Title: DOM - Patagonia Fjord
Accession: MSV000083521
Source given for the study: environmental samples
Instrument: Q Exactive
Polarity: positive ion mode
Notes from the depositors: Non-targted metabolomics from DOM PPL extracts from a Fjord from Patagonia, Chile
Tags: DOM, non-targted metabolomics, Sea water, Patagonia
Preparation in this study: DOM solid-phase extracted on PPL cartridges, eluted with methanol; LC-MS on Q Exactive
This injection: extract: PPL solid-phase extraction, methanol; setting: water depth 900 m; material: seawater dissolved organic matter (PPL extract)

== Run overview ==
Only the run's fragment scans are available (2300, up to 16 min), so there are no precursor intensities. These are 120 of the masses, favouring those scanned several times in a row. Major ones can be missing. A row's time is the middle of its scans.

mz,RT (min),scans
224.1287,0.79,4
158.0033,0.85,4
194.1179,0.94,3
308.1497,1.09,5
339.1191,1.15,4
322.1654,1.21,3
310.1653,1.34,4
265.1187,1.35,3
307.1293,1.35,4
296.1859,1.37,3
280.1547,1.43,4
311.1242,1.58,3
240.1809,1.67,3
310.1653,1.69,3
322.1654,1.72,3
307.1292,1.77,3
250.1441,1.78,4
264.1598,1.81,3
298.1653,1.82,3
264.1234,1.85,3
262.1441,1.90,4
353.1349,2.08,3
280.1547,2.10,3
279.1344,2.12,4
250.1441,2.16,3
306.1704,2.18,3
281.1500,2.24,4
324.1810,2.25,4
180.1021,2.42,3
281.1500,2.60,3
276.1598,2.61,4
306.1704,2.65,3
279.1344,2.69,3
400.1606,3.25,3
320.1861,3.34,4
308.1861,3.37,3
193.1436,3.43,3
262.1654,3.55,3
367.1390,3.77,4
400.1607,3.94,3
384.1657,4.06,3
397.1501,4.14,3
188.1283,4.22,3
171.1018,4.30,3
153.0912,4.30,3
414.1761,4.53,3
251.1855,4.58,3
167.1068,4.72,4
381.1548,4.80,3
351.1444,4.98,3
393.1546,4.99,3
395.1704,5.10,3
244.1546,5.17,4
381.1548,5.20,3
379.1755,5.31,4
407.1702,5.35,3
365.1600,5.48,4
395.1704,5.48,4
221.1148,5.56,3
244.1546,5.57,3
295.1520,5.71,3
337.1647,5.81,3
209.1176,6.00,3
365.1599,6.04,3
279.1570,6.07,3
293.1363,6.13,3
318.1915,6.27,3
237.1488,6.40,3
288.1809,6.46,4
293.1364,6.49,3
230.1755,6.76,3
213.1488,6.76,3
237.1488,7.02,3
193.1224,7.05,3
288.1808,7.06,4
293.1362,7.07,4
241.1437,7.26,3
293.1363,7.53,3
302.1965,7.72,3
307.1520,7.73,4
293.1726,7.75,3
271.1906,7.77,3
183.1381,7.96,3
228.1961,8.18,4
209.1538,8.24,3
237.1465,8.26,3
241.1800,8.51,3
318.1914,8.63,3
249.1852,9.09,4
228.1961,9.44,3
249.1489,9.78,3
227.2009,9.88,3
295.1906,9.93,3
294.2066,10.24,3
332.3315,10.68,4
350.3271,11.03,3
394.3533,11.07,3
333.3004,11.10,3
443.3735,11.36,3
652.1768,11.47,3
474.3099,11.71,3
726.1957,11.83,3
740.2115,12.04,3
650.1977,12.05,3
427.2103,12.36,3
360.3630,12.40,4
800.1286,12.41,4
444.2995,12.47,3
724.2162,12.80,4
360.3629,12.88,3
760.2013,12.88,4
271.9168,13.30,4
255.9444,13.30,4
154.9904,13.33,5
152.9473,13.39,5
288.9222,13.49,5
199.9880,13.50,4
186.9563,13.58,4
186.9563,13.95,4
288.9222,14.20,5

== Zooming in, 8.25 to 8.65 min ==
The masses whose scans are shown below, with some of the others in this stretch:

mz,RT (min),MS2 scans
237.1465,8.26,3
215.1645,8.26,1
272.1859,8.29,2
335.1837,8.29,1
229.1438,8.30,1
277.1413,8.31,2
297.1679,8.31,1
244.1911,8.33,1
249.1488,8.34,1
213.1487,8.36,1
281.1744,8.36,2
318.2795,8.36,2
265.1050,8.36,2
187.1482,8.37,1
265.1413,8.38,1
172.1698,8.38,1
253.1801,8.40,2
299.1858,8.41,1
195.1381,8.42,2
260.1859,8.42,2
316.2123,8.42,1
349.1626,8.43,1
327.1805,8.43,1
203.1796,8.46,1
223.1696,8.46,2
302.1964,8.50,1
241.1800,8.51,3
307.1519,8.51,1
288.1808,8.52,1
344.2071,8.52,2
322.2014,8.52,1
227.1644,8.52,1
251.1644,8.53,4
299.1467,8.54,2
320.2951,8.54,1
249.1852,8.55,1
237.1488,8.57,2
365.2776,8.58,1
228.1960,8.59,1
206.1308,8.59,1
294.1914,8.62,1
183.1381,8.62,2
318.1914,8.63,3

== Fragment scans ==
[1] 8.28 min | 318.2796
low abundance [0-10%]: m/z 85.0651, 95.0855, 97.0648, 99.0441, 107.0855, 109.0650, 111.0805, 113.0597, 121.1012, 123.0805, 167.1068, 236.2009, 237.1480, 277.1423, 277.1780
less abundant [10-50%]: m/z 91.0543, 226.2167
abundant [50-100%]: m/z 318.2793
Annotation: Ion formula C21H36NO+; adduct and structure open. Estimated probability 1.00.
Fragment ions: 318.2793 = precursor; 226.2167 = C14H28NO+ loss of C7H8; 111.0805 = C7H11O+; 109.0650 = C7H9O+; 107.0855 = C8H11+; 97.0648 = C6H9O+; 95.0855 = C7H11+; 91.0543 = C7H7+; 85.0651 = C5H9O+

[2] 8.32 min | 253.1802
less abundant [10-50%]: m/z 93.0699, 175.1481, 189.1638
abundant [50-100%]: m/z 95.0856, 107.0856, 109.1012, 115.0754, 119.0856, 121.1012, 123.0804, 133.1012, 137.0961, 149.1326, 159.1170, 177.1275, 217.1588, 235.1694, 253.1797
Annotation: Ion C15H25O3+, likely [M+H]+ of C15H24O3; structure open. Estimated probability 0.81.
Fragment ions: 253.1797 = precursor; 235.1694 = C15H23O2+ loss of H2O; 217.1588 = C15H21O+ loss of 2 H2O; 189.1638 = C14H21+ loss of CH2O2 + H2O; 177.1275 = C12H17O+ loss of C3H8O2; 175.1481 = C13H19+ loss of C2H6O3; 159.1170 = C12H15+; 149.1326 = C11H17+ loss of C4H8O3; 137.0961 = C9H13O+ loss of C6H12O2; 133.1012 = C10H13+ loss of C5H12O3; 119.0856 = C9H11+ loss of C6H14O3; 115.0754 = C6H11O2+ loss of C9H14O; 109.1012 = C8H13+ loss of C7H12O3; 107.0856 = C8H11+ loss of C7H14O3; 95.0856 = C7H11+ loss of C8H14O3; 93.0699 = C7H9+ loss of C8H16O3

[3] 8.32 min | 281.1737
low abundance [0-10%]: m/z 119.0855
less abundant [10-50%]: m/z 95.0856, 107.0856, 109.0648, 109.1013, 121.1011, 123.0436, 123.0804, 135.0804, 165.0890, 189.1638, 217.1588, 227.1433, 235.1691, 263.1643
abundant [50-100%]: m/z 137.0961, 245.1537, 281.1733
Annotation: Ion formula C16H25O4+; adduct and structure open. Estimated probability 1.00.
Fragment ions: 281.1733 = precursor; 263.1643 = C16H23O3+ loss of H2O; 245.1537 = C16H21O2+ loss of 2 H2O; 235.1691 = C15H23O2+ loss of CH2O2; 227.1433 = C16H19O+ loss of 3 H2O; 217.1588 = C15H21O+ loss of CH2O2 + H2O; 189.1638 = C14H21+ loss of C2H4O4; 137.0961 = C9H13O+ loss of C7H12O3; 135.0804 = C9H11O+ loss of C7H14O3; 123.0436 = C7H7O2+ loss of C9H18O2; 119.0855 = C9H11+ loss of C7H14O4; 109.1013 = C8H13+ loss of C8H12O4; 109.0648 = C7H9O+ loss of C9H16O3; 107.0856 = C8H11+ loss of C8H14O4; 95.0856 = C7H11+ loss of C9H14O4

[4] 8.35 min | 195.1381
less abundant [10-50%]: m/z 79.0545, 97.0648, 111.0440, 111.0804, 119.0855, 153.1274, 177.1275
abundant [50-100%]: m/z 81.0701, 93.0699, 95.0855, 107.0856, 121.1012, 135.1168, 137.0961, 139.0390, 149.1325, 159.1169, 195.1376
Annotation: Ion formula C12H19O2+; adduct and structure open. Estimated probability 1.00.
Fragment ions: 195.1376 = precursor; 177.1275 = C12H17O+ loss of H2O; 159.1169 = C12H15+ loss of 2 H2O; 153.1274 = C10H17O+ loss of C2H2O; 149.1325 = C11H17+ loss of CH2O2; 137.0961 = C9H13O+ loss of C3H6O; 135.1168 = C10H15+ loss of C2H4O2; 119.0855 = C9H11+ loss of C3H8O2; 111.0804 = C7H11O+ loss of C5H8O; 111.0440 = C6H7O2+ loss of C6H12; 107.0856 = C8H11+ loss of C4H8O2; 97.0648 = C6H9O+ loss of C6H10O; 95.0855 = C7H11+ loss of C5H8O2; 93.0699 = C7H9+ loss of C5H10O2; 81.0701 = C6H9+ loss of C6H10O2; 79.0545 = C6H7+ loss of C6H12O2

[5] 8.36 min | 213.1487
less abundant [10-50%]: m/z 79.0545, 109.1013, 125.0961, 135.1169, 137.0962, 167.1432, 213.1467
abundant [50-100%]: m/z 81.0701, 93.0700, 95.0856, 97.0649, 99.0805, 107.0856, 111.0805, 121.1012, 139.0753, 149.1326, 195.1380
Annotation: Ion C12H21O3+, likely [M+H]+ of C12H20O3; structure open. Estimated probability 0.91.
Fragment ions: 213.1467 = precursor; 195.1380 = C12H19O2+ loss of H2O; 167.1432 = C11H19O+ loss of CH2O2; 149.1326 = C11H17+ loss of CH2O2 + H2O; 139.0753 = C8H11O2+ loss of C4H10O; 137.0962 = C9H13O+ loss of C3H8O2; 135.1169 = C10H15+ loss of C2H6O3; 125.0961 = C8H13O+ loss of C4H8O2; 111.0805 = C7H11O+ loss of C5H10O2; 109.1013 = C8H13+ loss of C4H8O3; 107.0856 = C8H11+ loss of C4H10O3; 99.0805 = C6H11O+ loss of C6H10O2; 97.0649 = C6H9O+ loss of C6H12O2; 95.0856 = C7H11+ loss of C5H10O3; 93.0700 = C7H9+ loss of C5H12O3; 81.0701 = C6H9+ loss of C6H12O3; 79.0545 = C6H7+ loss of C6H14O3

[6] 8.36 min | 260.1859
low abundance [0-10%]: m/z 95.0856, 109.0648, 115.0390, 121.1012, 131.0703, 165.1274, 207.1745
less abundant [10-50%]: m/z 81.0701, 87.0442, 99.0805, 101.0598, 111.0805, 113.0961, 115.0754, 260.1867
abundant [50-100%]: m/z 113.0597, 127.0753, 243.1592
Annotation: Ion formula C13H26NO4+; adduct and structure open. Estimated probability 1.00.
Fragment ions: 260.1867 = precursor; 243.1592 = C13H23O4+ loss of NH3; 165.1274 = C11H17O+; 131.0703 = C6H11O3+ loss of C7H15NO; 127.0753 = C7H11O2+ loss of C6H15NO2; 115.0754 = C6H11O2+ loss of C7H15NO2; 115.0390 = C5H7O3+ loss of C8H19NO; 113.0961 = C7H13O+ loss of C6H13NO3; 113.0597 = C6H9O2+ loss of C7H17NO2; 111.0805 = C7H11O+ loss of C6H15NO3; 109.0648 = C7H9O+; 101.0598 = C5H9O2+ loss of C8H17NO2; 99.0805 = C6H11O+ loss of C7H15NO3; 95.0856 = C7H11+ loss of C6H15NO4; 87.0442 = C4H7O2+ loss of C9H19NO2; 81.0701 = C6H9+ loss of C7H17NO4

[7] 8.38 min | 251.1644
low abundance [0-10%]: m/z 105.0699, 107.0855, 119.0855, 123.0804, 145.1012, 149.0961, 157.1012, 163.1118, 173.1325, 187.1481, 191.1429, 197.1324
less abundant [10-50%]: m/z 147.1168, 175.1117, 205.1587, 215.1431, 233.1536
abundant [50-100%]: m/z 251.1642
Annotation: Ion C15H23O3+, likely [M+H]+ of C15H22O3; structure open. Estimated probability 0.93.
Fragment ions: 251.1642 = precursor; 233.1536 = C15H21O2+ loss of H2O; 215.1431 = C15H19O+ loss of 2 H2O; 205.1587 = C14H21O+ loss of CH2O2; 197.1324 = C15H17+ loss of 3 H2O; 191.1429 = C13H19O+ loss of C2H4O2; 187.1481 = C14H19+ loss of CH2O2 + H2O; 175.1117 = C12H15O+ loss of C3H8O2; 173.1325 = C13H17+ loss of C2H6O3; 163.1118 = C11H15O+ loss of C4H8O2; 157.1012 = C12H13+; 149.0961 = C10H13O+ loss of C5H10O2; 147.1168 = C11H15+ loss of C4H8O3; 145.1012 = C11H13+ loss of C4H10O3; 119.0855 = C9H11+ loss of C6H12O3; 107.0855 = C8H11+ loss of C7H12O3; 105.0699 = C8H9+ loss of C7H14O3

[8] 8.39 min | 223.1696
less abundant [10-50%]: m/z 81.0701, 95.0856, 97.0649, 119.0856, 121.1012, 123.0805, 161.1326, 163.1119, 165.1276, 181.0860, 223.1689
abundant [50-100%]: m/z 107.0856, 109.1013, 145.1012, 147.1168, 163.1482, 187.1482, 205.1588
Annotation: Ion formula C14H23O2+; adduct and structure open. Estimated probability 1.00.
Fragment ions: 223.1689 = precursor; 205.1588 = C14H21O+ loss of H2O; 187.1482 = C14H19+ loss of 2 H2O; 165.1276 = C11H17O+ loss of C3H6O; 163.1482 = C12H19+ loss of C2H4O2; 163.1119 = C11H15O+ loss of C3H8O; 161.1326 = C12H17+ loss of C2H6O2; 147.1168 = C11H15+ loss of C3H8O2; 145.1012 = C11H13+; 119.0856 = C9H11+ loss of C5H12O2; 109.1013 = C8H13+ loss of C6H10O2; 107.0856 = C8H11+ loss of C6H12O2; 97.0649 = C6H9O+ loss of C8H14O; 95.0856 = C7H11+ loss of C7H12O2; 81.0701 = C6H9+ loss of C8H14O2

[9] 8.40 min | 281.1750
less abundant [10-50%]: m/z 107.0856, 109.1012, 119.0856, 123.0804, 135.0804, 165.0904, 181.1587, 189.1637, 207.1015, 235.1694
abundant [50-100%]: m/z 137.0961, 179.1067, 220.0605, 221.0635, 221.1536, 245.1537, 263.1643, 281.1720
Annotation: Ion formula C16H25O4+; adduct and structure open. Estimated probability 1.00.
Fragment ions: 281.1720 = precursor; 263.1643 = C16H23O3+ loss of H2O; 245.1537 = C16H21O2+ loss of 2 H2O; 235.1694 = C15H23O2+ loss of CH2O2; 221.1536 = C14H21O2+ loss of C2H4O2; 207.1015 = C12H15O3+ loss of C4H10O; 189.1637 = C14H21+ loss of C2H4O4; 181.1587 = C12H21O+ loss of C4H4O3; 179.1067 = C11H15O2+ loss of C5H10O2; 165.0904 = C10H13O2+ loss of C6H12O2; 137.0961 = C9H13O+ loss of C7H12O3; 135.0804 = C9H11O+ loss of C7H14O3; 119.0856 = C9H11+ loss of C7H14O4; 109.1012 = C8H13+ loss of C8H12O4; 107.0856 = C8H11+ loss of C8H14O4

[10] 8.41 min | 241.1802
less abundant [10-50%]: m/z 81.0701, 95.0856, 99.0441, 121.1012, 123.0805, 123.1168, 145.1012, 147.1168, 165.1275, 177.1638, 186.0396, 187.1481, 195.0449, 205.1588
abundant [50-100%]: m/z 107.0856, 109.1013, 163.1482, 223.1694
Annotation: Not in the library, but it fragments like 7-methylidene-10-oxo-4-propan-2-ylundec-5-enoic acid (C=C(C=CC(CCC(=O)O)C(C)C)CCC(C)=O) offset by -12.0000 = -C. So [M+H]+ of C14H24O3. The link is tentative.
Fragment ions: 223.1694 = C14H23O2+ loss of H2O; 205.1588 = C14H21O+ loss of 2 H2O; 187.1481 = C14H19+ loss of 3 H2O; 177.1638 = C13H21+ loss of CH2O2 + H2O; 165.1275 = C11H17O+ loss of C3H8O2; 163.1482 = C12H19+ loss of C2H6O3; 147.1168 = C11H15+; 145.1012 = C11H13+; 123.1168 = C9H15+ loss of C5H10O3; 109.1013 = C8H13+ loss of C6H12O3; 107.0856 = C8H11+ loss of C6H14O3; 99.0441 = C5H7O2+ loss of C9H18O; 95.0856 = C7H11+ loss of C7H14O3; 81.0701 = C6H9+ loss of C8H16O3

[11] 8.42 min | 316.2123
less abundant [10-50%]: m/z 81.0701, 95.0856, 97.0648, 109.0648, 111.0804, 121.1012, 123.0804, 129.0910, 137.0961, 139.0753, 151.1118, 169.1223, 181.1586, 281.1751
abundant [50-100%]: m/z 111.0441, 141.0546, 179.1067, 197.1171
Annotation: Ion C16H30NO5+, likely [M+NH4]+ of C16H26O5; structure open. Estimated probability 0.91.
Fragment ions: 281.1751 = C16H25O4+ loss of H2O + NH3; 197.1171 = C11H17O3+ loss of C5H13NO2; 181.1586 = C12H21O+ loss of C4H9NO4; 169.1223 = C10H17O2+ loss of C6H13NO3; 151.1118 = C10H15O+ loss of C6H15NO4; 141.0546 = C7H9O3+ loss of C9H21NO2; 139.0753 = C8H11O2+ loss of C8H19NO3; 137.0961 = C9H13O+ loss of C7H17NO4; 129.0910 = C7H13O2+ loss of C9H17NO3; 111.0804 = C7H11O+; 111.0441 = C6H7O2+; 109.0648 = C7H9O+; 97.0648 = C6H9O+; 95.0856 = C7H11+; 81.0701 = C6H9+

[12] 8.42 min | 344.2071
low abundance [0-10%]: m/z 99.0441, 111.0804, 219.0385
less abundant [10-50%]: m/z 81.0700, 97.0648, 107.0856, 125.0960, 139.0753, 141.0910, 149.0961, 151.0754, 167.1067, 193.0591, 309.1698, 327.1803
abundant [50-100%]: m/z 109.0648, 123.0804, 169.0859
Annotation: Ion C17H30NO6+, likely [M+NH4]+ of C17H26O6; structure open. Estimated probability 0.86.
Fragment ions: 327.1803 = C17H27O6+ loss of NH3; 309.1698 = C17H25O5+ loss of H2O + NH3; 169.0859 = C9H13O3+ loss of C8H17NO3; 167.1067 = C10H15O2+ loss of C7H15NO4; 151.0754 = C9H11O2+ loss of C8H19NO4; 149.0961 = C10H13O+ loss of C7H17NO5; 141.0910 = C8H13O2+; 139.0753 = C8H11O2+; 125.0960 = C8H13O+; 111.0804 = C7H11O+; 109.0648 = C7H9O+; 107.0856 = C8H11+; 99.0441 = C5H7O2+; 97.0648 = C6H9O+; 81.0700 = C6H9+

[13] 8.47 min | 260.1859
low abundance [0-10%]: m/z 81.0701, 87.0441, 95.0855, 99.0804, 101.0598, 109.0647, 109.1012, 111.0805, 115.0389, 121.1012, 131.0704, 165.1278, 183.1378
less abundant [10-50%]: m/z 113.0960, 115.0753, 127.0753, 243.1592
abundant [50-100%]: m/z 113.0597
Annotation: Ion formula C13H26NO4+; adduct and structure open. Estimated probability 1.00.
Fragment ions: 243.1592 = C13H23O4+ loss of NH3; 127.0753 = C7H11O2+ loss of C6H15NO2; 115.0753 = C6H11O2+ loss of C7H15NO2; 113.0960 = C7H13O+ loss of C6H13NO3; 113.0597 = C6H9O2+ loss of C7H17NO2; 101.0598 = C5H9O2+ loss of C8H17NO2; 99.0804 = C6H11O+ loss of C7H15NO3

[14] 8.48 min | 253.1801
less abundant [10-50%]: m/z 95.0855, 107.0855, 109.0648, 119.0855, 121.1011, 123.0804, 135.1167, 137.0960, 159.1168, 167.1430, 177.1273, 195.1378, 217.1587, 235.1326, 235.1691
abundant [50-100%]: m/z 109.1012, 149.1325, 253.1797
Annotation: Ion C15H25O3+, likely [M+H]+ of C15H24O3; structure open. Estimated probability 0.87.
Fragment ions: 253.1797 = precursor; 235.1691 = C15H23O2+ loss of H2O; 217.1587 = C15H21O+ loss of 2 H2O; 195.1378 = C12H19O2+ loss of C3H6O; 177.1273 = C12H17O+ loss of C3H8O2; 167.1430 = C11H19O+ loss of C4H6O2; 159.1168 = C12H15+; 149.1325 = C11H17+ loss of C4H8O3; 137.0960 = C9H13O+ loss of C6H12O2; 135.1167 = C10H15+ loss of C5H10O3; 119.0855 = C9H11+ loss of C6H14O3; 109.1012 = C8H13+ loss of C7H12O3; 109.0648 = C7H9O+ loss of C8H16O2; 107.0855 = C8H11+ loss of C7H14O3; 95.0855 = C7H11+ loss of C8H14O3

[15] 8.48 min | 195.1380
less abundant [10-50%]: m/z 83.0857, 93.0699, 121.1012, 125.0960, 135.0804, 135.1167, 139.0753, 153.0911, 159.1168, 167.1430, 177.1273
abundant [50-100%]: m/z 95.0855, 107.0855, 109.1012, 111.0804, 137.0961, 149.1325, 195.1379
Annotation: Appears at about the same time as scan 5, and together they fit one molecule, C12H20O3, as [M+H]+ there and [M+H-H2O]+ here. So this ion is probably C12H19O2+.
Fragment ions: 195.1379 = precursor; 177.1273 = C12H17O+ loss of H2O; 167.1430 = C11H19O+ loss of CO; 159.1168 = C12H15+ loss of 2 H2O; 153.0911 = C9H13O2+ loss of C3H6; 149.1325 = C11H17+ loss of CH2O2; 139.0753 = C8H11O2+ loss of C4H8; 137.0961 = C9H13O+ loss of C3H6O; 135.1167 = C10H15+ loss of C2H4O2; 135.0804 = C9H11O+ loss of C3H8O; 125.0960 = C8H13O+ loss of C4H6O; 111.0804 = C7H11O+ loss of C5H8O; 109.1012 = C8H13+ loss of C4H6O2; 107.0855 = C8H11+ loss of C4H8O2; 95.0855 = C7H11+ loss of C5H8O2; 93.0699 = C7H9+ loss of C5H10O2; 83.0857 = C6H11+ loss of C6H8O2

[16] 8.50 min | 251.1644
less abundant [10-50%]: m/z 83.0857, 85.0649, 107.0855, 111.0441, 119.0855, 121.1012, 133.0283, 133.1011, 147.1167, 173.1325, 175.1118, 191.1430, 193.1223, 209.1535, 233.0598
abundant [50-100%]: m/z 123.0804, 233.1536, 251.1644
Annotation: Ion formula C15H23O3+; adduct and structure open. Estimated probability 1.00.
Fragment ions: 251.1644 = precursor; 233.1536 = C15H21O2+ loss of H2O; 209.1535 = C13H21O2+ loss of C2H2O; 193.1223 = C12H17O2+ loss of C3H6O; 191.1430 = C13H19O+ loss of C2H4O2; 175.1118 = C12H15O+ loss of C3H8O2; 173.1325 = C13H17+ loss of C2H6O3; 147.1167 = C11H15+ loss of C4H8O3; 133.1011 = C10H13+ loss of C5H10O3; 133.0283 = C8H5O2+; 119.0855 = C9H11+ loss of C6H12O3; 111.0441 = C6H7O2+ loss of C9H16O; 107.0855 = C8H11+ loss of C7H12O3; 85.0649 = C5H9O+ loss of C10H14O2; 83.0857 = C6H11+ loss of C9H12O3

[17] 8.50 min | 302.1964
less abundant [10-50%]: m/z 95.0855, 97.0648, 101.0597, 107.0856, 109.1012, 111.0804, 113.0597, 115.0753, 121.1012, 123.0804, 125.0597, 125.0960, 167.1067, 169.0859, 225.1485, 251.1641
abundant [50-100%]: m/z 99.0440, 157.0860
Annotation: Ion formula C15H28NO5+; adduct and structure open. Estimated probability 0.98.
Fragment ions: 225.1485 = C13H21O3+ loss of C2H7NO2; 169.0859 = C9H13O3+ loss of C6H15NO2; 167.1067 = C10H15O2+ loss of C5H13NO3; 157.0860 = C8H13O3+ loss of C7H15NO2; 125.0960 = C8H13O+ loss of C7H15NO4; 125.0597 = C7H9O2+ loss of C8H19NO3; 115.0753 = C6H11O2+ loss of C9H17NO3; 113.0597 = C6H9O2+ loss of C9H19NO3; 111.0804 = C7H11O+ loss of C8H17NO4; 109.1012 = C8H13+ loss of C7H15NO5; 107.0856 = C8H11+ loss of C7H17NO5; 101.0597 = C5H9O2+; 99.0440 = C5H7O2+; 97.0648 = C6H9O+; 95.0855 = C7H11+

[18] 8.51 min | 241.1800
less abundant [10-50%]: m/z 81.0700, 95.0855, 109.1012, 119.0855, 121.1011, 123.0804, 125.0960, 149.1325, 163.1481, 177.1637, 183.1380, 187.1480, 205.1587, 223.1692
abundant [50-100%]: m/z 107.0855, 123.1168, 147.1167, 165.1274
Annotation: Ion C14H25O3+, likely [M+H]+ of C14H24O3; structure open. Estimated probability 0.82.
Fragment ions: 223.1692 = C14H23O2+ loss of H2O; 205.1587 = C14H21O+ loss of 2 H2O; 187.1480 = C14H19+ loss of 3 H2O; 183.1380 = C11H19O2+ loss of C3H6O; 177.1637 = C13H21+ loss of CH2O2 + H2O; 165.1274 = C11H17O+ loss of C3H8O2; 163.1481 = C12H19+ loss of C2H6O3; 149.1325 = C11H17+ loss of C3H8O3; 147.1167 = C11H15+; 125.0960 = C8H13O+ loss of C6H12O2; 123.1168 = C9H15+ loss of C5H10O3; 119.0855 = C9H11+; 109.1012 = C8H13+ loss of C6H12O3; 107.0855 = C8H11+ loss of C6H14O3; 95.0855 = C7H11+ loss of C7H14O3; 81.0700 = C6H9+ loss of C8H16O3

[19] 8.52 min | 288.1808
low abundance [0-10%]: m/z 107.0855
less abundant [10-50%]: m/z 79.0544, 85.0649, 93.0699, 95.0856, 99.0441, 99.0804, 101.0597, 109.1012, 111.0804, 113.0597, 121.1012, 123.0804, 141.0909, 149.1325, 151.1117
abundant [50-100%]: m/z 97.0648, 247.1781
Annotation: Ion formula C14H26NO5+; adduct and structure open. Estimated probability 0.94.
Fragment ions: 151.1117 = C10H15O+ loss of C4H11NO4; 149.1325 = C11H17+ loss of C3H9NO5; 141.0909 = C8H13O2+ loss of C6H13NO3; 113.0597 = C6H9O2+ loss of C8H17NO3; 111.0804 = C7H11O+ loss of C7H15NO4; 109.1012 = C8H13+ loss of C6H13NO5; 107.0855 = C8H11+ loss of C6H15NO5; 101.0597 = C5H9O2+ loss of C9H17NO3; 99.0804 = C6H11O+ loss of C8H15NO4; 99.0441 = C5H7O2+ loss of C9H19NO3; 97.0648 = C6H9O+ loss of C8H17NO4; 95.0856 = C7H11+ loss of C7H15NO5; 93.0699 = C7H9+ loss of C7H17NO5; 85.0649 = C5H9O+; 79.0544 = C6H7+

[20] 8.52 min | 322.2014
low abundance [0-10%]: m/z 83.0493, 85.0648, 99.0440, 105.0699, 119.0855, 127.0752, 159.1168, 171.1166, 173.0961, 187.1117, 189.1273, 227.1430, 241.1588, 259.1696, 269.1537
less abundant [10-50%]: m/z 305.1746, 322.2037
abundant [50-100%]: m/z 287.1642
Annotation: Ion C18H28NO4+, likely [M+NH4]+ of C18H24O4; structure open. Estimated probability 0.99.
Fragment ions: 322.2037 = precursor; 305.1746 = C18H25O4+ loss of NH3; 287.1642 = C18H23O3+ loss of H2O + NH3; 269.1537 = C18H21O2+ loss of 2 H2O + NH3; 241.1588 = C17H21O+; 227.1430 = C16H19O+; 189.1273 = C13H17O+ loss of C5H11NO3; 187.1117 = C13H15O+ loss of C5H13NO3; 119.0855 = C9H11+; 83.0493 = C5H7O+
Structure candidates for C18H24O4 [M+NH4]+, most likely first: 0.14 CC1=CC(=O)C(C)(CCC(=O)O)C2C3CC4CC12CC4(C)O3; 0.13 CC(C=CC1(O)C(C)=C(C2CC2)C(=O)CC1(C)C)=CC(=O)O; 0.06 C=CCC1=C(C)C(O)(C=CC(C)=CC(=O)O)C(C)(C)CC1=O; 0.06 CC12CCC34CC3(CC(=O)O)C(=O)CCC4C1(C)CCC2=O; 0.61 not listed

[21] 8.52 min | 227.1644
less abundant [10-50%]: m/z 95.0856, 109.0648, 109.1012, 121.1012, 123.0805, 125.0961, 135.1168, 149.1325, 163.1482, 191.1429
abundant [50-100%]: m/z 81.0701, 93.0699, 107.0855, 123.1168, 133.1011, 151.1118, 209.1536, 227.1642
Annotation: Ion formula C13H23O3+; adduct and structure open. Estimated probability 1.00.
Fragment ions: 227.1642 = precursor; 209.1536 = C13H21O2+ loss of H2O; 191.1429 = C13H19O+ loss of 2 H2O; 163.1482 = C12H19+ loss of CH2O2 + H2O; 151.1118 = C10H15O+ loss of C3H8O2; 149.1325 = C11H17+ loss of C2H6O3; 135.1168 = C10H15+ loss of C3H8O3; 133.1011 = C10H13+; 125.0961 = C8H13O+ loss of C5H10O2; 123.1168 = C9H15+ loss of C4H8O3; 109.1012 = C8H13+ loss of C5H10O3; 109.0648 = C7H9O+ loss of C6H14O2; 107.0855 = C8H11+ loss of C5H12O3; 95.0856 = C7H11+ loss of C6H12O3; 93.0699 = C7H9+ loss of C6H14O3; 81.0701 = C6H9+ loss of C7H14O3

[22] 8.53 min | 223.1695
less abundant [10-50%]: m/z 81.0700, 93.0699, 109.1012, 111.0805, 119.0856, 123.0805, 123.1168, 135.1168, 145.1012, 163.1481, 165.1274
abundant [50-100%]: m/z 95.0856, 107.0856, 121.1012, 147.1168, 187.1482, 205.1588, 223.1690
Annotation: Comes out with scan 10, and the two masses fit one molecule, C14H24O3, as [M+H]+ there and [M+H-H2O]+ here. So this ion is probably C14H23O2+.
Fragment ions: 223.1690 = precursor; 205.1588 = C14H21O+ loss of H2O; 187.1482 = C14H19+ loss of 2 H2O; 165.1274 = C11H17O+ loss of C3H6O; 163.1481 = C12H19+ loss of C2H4O2; 147.1168 = C11H15+ loss of C3H8O2; 145.1012 = C11H13+; 135.1168 = C10H15+ loss of C4H8O2; 123.1168 = C9H15+ loss of C5H8O2; 119.0856 = C9H11+ loss of C5H12O2; 111.0805 = C7H11O+ loss of C7H12O; 109.1012 = C8H13+ loss of C6H10O2; 107.0856 = C8H11+ loss of C6H12O2; 95.0856 = C7H11+ loss of C7H12O2; 93.0699 = C7H9+ loss of C7H14O2; 81.0700 = C6H9+ loss of C8H14O2

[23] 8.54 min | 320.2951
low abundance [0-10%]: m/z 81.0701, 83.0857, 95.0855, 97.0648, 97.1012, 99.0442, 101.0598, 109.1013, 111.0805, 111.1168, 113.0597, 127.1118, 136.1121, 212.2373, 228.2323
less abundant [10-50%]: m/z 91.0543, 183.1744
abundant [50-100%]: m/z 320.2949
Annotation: Ion formula C21H38NO+; adduct and structure open. Estimated probability 1.00.
Fragment ions: 320.2949 = precursor; 228.2323 = C14H30NO+ loss of C7H8; 212.2373 = C14H30N+ loss of C7H8O; 183.1744 = C12H23O+ loss of C9H15N; 136.1121 = C9H14N+ loss of C12H24O; 127.1118 = C8H15O+ loss of C13H23N; 109.1013 = C8H13+; 97.1012 = C7H13+; 97.0648 = C6H9O+; 91.0543 = C7H7+; 83.0857 = C6H11+

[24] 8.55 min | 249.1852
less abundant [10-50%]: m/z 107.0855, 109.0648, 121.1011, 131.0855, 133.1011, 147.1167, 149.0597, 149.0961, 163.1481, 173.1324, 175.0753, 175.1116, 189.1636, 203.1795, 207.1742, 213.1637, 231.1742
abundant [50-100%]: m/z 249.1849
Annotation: Ion formula C16H25O2+; adduct and structure open. Estimated probability 1.00.
Fragment ions: 249.1849 = precursor; 231.1742 = C16H23O+ loss of H2O; 213.1637 = C16H21+ loss of 2 H2O; 207.1742 = C14H23O+ loss of C2H2O; 203.1795 = C15H23+ loss of CH2O2; 189.1636 = C14H21+ loss of C2H4O2; 175.1116 = C12H15O+ loss of C4H10O; 173.1324 = C13H17+ loss of C3H8O2; 163.1481 = C12H19+ loss of C4H6O2; 149.0961 = C10H13O+ loss of C6H12O; 149.0597 = C9H9O2+ loss of C7H16; 147.1167 = C11H15+ loss of C5H10O2; 133.1011 = C10H13+ loss of C6H12O2; 131.0855 = C10H11+ loss of C6H14O2; 109.0648 = C7H9O+ loss of C9H16O; 107.0855 = C8H11+ loss of C8H14O2

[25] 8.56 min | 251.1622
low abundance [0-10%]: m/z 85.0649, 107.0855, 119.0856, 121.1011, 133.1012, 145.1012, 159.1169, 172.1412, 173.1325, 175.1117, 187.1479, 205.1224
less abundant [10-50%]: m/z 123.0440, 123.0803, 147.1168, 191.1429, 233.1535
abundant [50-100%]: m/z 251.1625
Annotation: Low-mass fragments fit 173.1325 C13H17+, 159.1169 C12H15+, 147.1168 C11H15+, 145.1012 C11H13+, 133.1012 C10H13+, 123.0440 C7H7O2+, 119.0856 C9H11+, 107.0855 C8H11+, 85.0649 C5H9O+.

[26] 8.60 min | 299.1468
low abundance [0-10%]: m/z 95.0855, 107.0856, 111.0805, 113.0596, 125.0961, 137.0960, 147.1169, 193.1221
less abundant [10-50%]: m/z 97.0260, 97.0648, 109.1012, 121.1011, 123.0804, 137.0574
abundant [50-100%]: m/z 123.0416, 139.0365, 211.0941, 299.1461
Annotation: Ion C13H24NaO6+, likely [M+Na]+ of C13H24O6; structure open. Another ion of the same compound would help confirm this. Estimated probability 0.91.
Fragment ions: 299.1461 = precursor; 211.0941 = C9H16NaO4+ loss of C4H8O2; 193.1221 = C12H17O2+; 147.1169 = C11H15+; 139.0365 = C5H8NaO3+ loss of C8H16O3; 137.0960 = C9H13O+; 137.0574 = C6H10NaO2+ loss of C7H14O4; 125.0961 = C8H13O+ loss of C5H11NaO5; 123.0416 = C5H8NaO2+ loss of C8H16O4; 113.0596 = C6H9O2+ loss of C7H15NaO4; 111.0805 = C7H11O+ loss of C6H13NaO5; 109.1012 = C8H13+ loss of C5H11NaO6; 107.0856 = C8H11+; 97.0648 = C6H9O+; 97.0260 = C3H6NaO2+; 95.0855 = C7H11+

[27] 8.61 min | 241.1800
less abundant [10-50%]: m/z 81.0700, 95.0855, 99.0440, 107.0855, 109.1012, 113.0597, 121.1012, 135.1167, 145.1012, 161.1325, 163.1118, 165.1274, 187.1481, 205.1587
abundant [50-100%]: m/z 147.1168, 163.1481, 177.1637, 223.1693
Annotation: Level 3: related to FA 18:2;O, with -C4H8 (-56.0626 Da). That gives C14H24O3 ([M+H]+). Probably C4H8 fewer (shorter chain); the site is not known. Treat the relationship as a lead only.
Fragment ions: 223.1693 = C14H23O2+ loss of H2O; 205.1587 = C14H21O+ loss of 2 H2O; 187.1481 = C14H19+ loss of 3 H2O; 177.1637 = C13H21+ loss of CH2O2 + H2O; 165.1274 = C11H17O+ loss of C3H8O2; 163.1481 = C12H19+ loss of C2H6O3; 163.1118 = C11H15O+; 161.1325 = C12H17+; 147.1168 = C11H15+; 145.1012 = C11H13+; 135.1167 = C10H15+ loss of C4H10O3; 109.1012 = C8H13+ loss of C6H12O3; 107.0855 = C8H11+ loss of C6H14O3; 95.0855 = C7H11+ loss of C7H14O3; 81.0700 = C6H9+ loss of C8H16O3

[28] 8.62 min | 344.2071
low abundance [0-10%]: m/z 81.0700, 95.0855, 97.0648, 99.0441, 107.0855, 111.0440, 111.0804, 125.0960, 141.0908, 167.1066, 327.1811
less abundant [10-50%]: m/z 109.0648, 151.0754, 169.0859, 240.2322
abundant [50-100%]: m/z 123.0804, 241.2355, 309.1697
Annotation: Ion formula C17H30NO6+; adduct and structure open. Estimated probability 0.93.
Fragment ions: 327.1811 = C17H27O6+ loss of NH3; 309.1697 = C17H25O5+ loss of H2O + NH3; 169.0859 = C9H13O3+ loss of C8H17NO3; 167.1066 = C10H15O2+ loss of C7H15NO4; 151.0754 = C9H11O2+ loss of C8H19NO4; 141.0908 = C8H13O2+; 125.0960 = C8H13O+; 111.0804 = C7H11O+; 111.0440 = C6H7O2+; 109.0648 = C7H9O+; 107.0855 = C8H11+; 99.0441 = C5H7O2+; 97.0648 = C6H9O+; 95.0855 = C7H11+; 81.0700 = C6H9+

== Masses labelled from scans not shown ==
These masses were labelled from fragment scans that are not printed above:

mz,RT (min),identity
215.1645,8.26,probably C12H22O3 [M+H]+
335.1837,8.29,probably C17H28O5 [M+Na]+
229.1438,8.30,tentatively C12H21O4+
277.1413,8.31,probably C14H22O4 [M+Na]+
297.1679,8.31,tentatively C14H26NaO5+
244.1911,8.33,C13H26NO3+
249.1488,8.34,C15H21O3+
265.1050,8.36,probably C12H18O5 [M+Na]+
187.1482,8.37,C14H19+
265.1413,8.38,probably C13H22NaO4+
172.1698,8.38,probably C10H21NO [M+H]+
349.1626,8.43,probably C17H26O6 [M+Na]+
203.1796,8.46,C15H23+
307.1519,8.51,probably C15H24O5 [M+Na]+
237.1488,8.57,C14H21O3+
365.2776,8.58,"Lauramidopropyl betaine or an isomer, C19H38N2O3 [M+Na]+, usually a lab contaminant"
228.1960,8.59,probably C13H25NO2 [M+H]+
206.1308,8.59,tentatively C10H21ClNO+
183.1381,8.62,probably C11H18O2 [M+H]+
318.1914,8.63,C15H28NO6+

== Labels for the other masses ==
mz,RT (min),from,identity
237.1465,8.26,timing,probably [M+Na]+ of the molecule that gives 215.1645 (C12H22O3)
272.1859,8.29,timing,probably [M+NH4]+ of the molecule that gives 277.1413 (C14H22O4)
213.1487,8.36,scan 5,probably C12H20O3 [M+H]+
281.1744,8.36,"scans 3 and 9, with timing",probably [M+H-H2O]+ of the molecule that gives 316.2123 (C16H26O5)
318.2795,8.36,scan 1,C21H36NO+
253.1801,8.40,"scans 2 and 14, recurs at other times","probably C15H24O3 [M+H]+ (perhaps background, or a peak's tail)"
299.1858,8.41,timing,probably [M+H]+ of the molecule that gives 316.2123 (C16H26O5)
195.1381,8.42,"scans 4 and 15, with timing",probably [M+H-H2O]+ of the molecule that gives 213.1487 (C12H20O3)
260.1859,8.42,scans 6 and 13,C13H26NO4+
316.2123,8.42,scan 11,probably C16H26O5 [M+NH4]+
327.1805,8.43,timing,probably [M+H]+ of the molecule that gives 349.1626 (C17H26O6)
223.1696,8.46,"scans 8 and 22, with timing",probably [M+H-H2O]+ of the molecule that gives 241.1800 (C14H24O3)
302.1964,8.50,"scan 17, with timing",probably [M+NH4]+ of the molecule that gives 307.1519 (C15H24O5)
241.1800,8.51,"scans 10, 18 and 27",probably C14H24O3 [M+H]+
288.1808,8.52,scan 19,C14H26NO5+
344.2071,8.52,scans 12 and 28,probably C17H26O6 [M+NH4]+
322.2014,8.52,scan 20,probably C18H24O4 [M+NH4]+
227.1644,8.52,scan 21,C13H23O3+
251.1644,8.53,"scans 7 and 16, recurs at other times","probably C15H22O3 [M+H]+ (perhaps background, or a peak's tail)"
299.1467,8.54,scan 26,probably C13H24O6 [M+Na]+
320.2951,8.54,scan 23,C21H38NO+
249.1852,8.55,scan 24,C16H25O2+
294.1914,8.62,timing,probably [M+NH4]+ of the molecule that gives 299.1467 (C13H24O6)

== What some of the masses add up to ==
- At 8.26 min, 2 masses probably come from one molecule, C12H22O3: 215.1645 [M+H]+ and 237.1465 [M+Na]+.
- At 8.31 min, 2 masses probably come from one molecule, C14H22O4: 277.1413 [M+Na]+ and 272.1859 [M+NH4]+.
- At 8.36 min, 2 masses probably come from one molecule, C12H20O3: 213.1487 [M+H]+ and 195.1381 [M+H-H2O]+.
- At 8.42 min, 3 masses probably come from one molecule, C16H26O5: 316.2123 [M+NH4]+, 299.1858 [M+H]+ and 281.1744 [M+H-H2O]+.
- At 8.43 min, 2 masses probably come from one molecule, C17H26O6: 349.1626 [M+Na]+ and 327.1805 [M+H]+.
- At 8.51 min, 2 masses probably come from one molecule, C14H24O3: 241.1800 [M+H]+ and 223.1696 [M+H-H2O]+.
- At 8.51 min, 2 masses probably come from one molecule, C15H24O5: 307.1519 [M+Na]+ and 302.1964 [M+NH4]+.
- At 8.54 min, 2 masses probably come from one molecule, C13H24O6: 299.1467 [M+Na]+ and 294.1914 [M+NH4]+.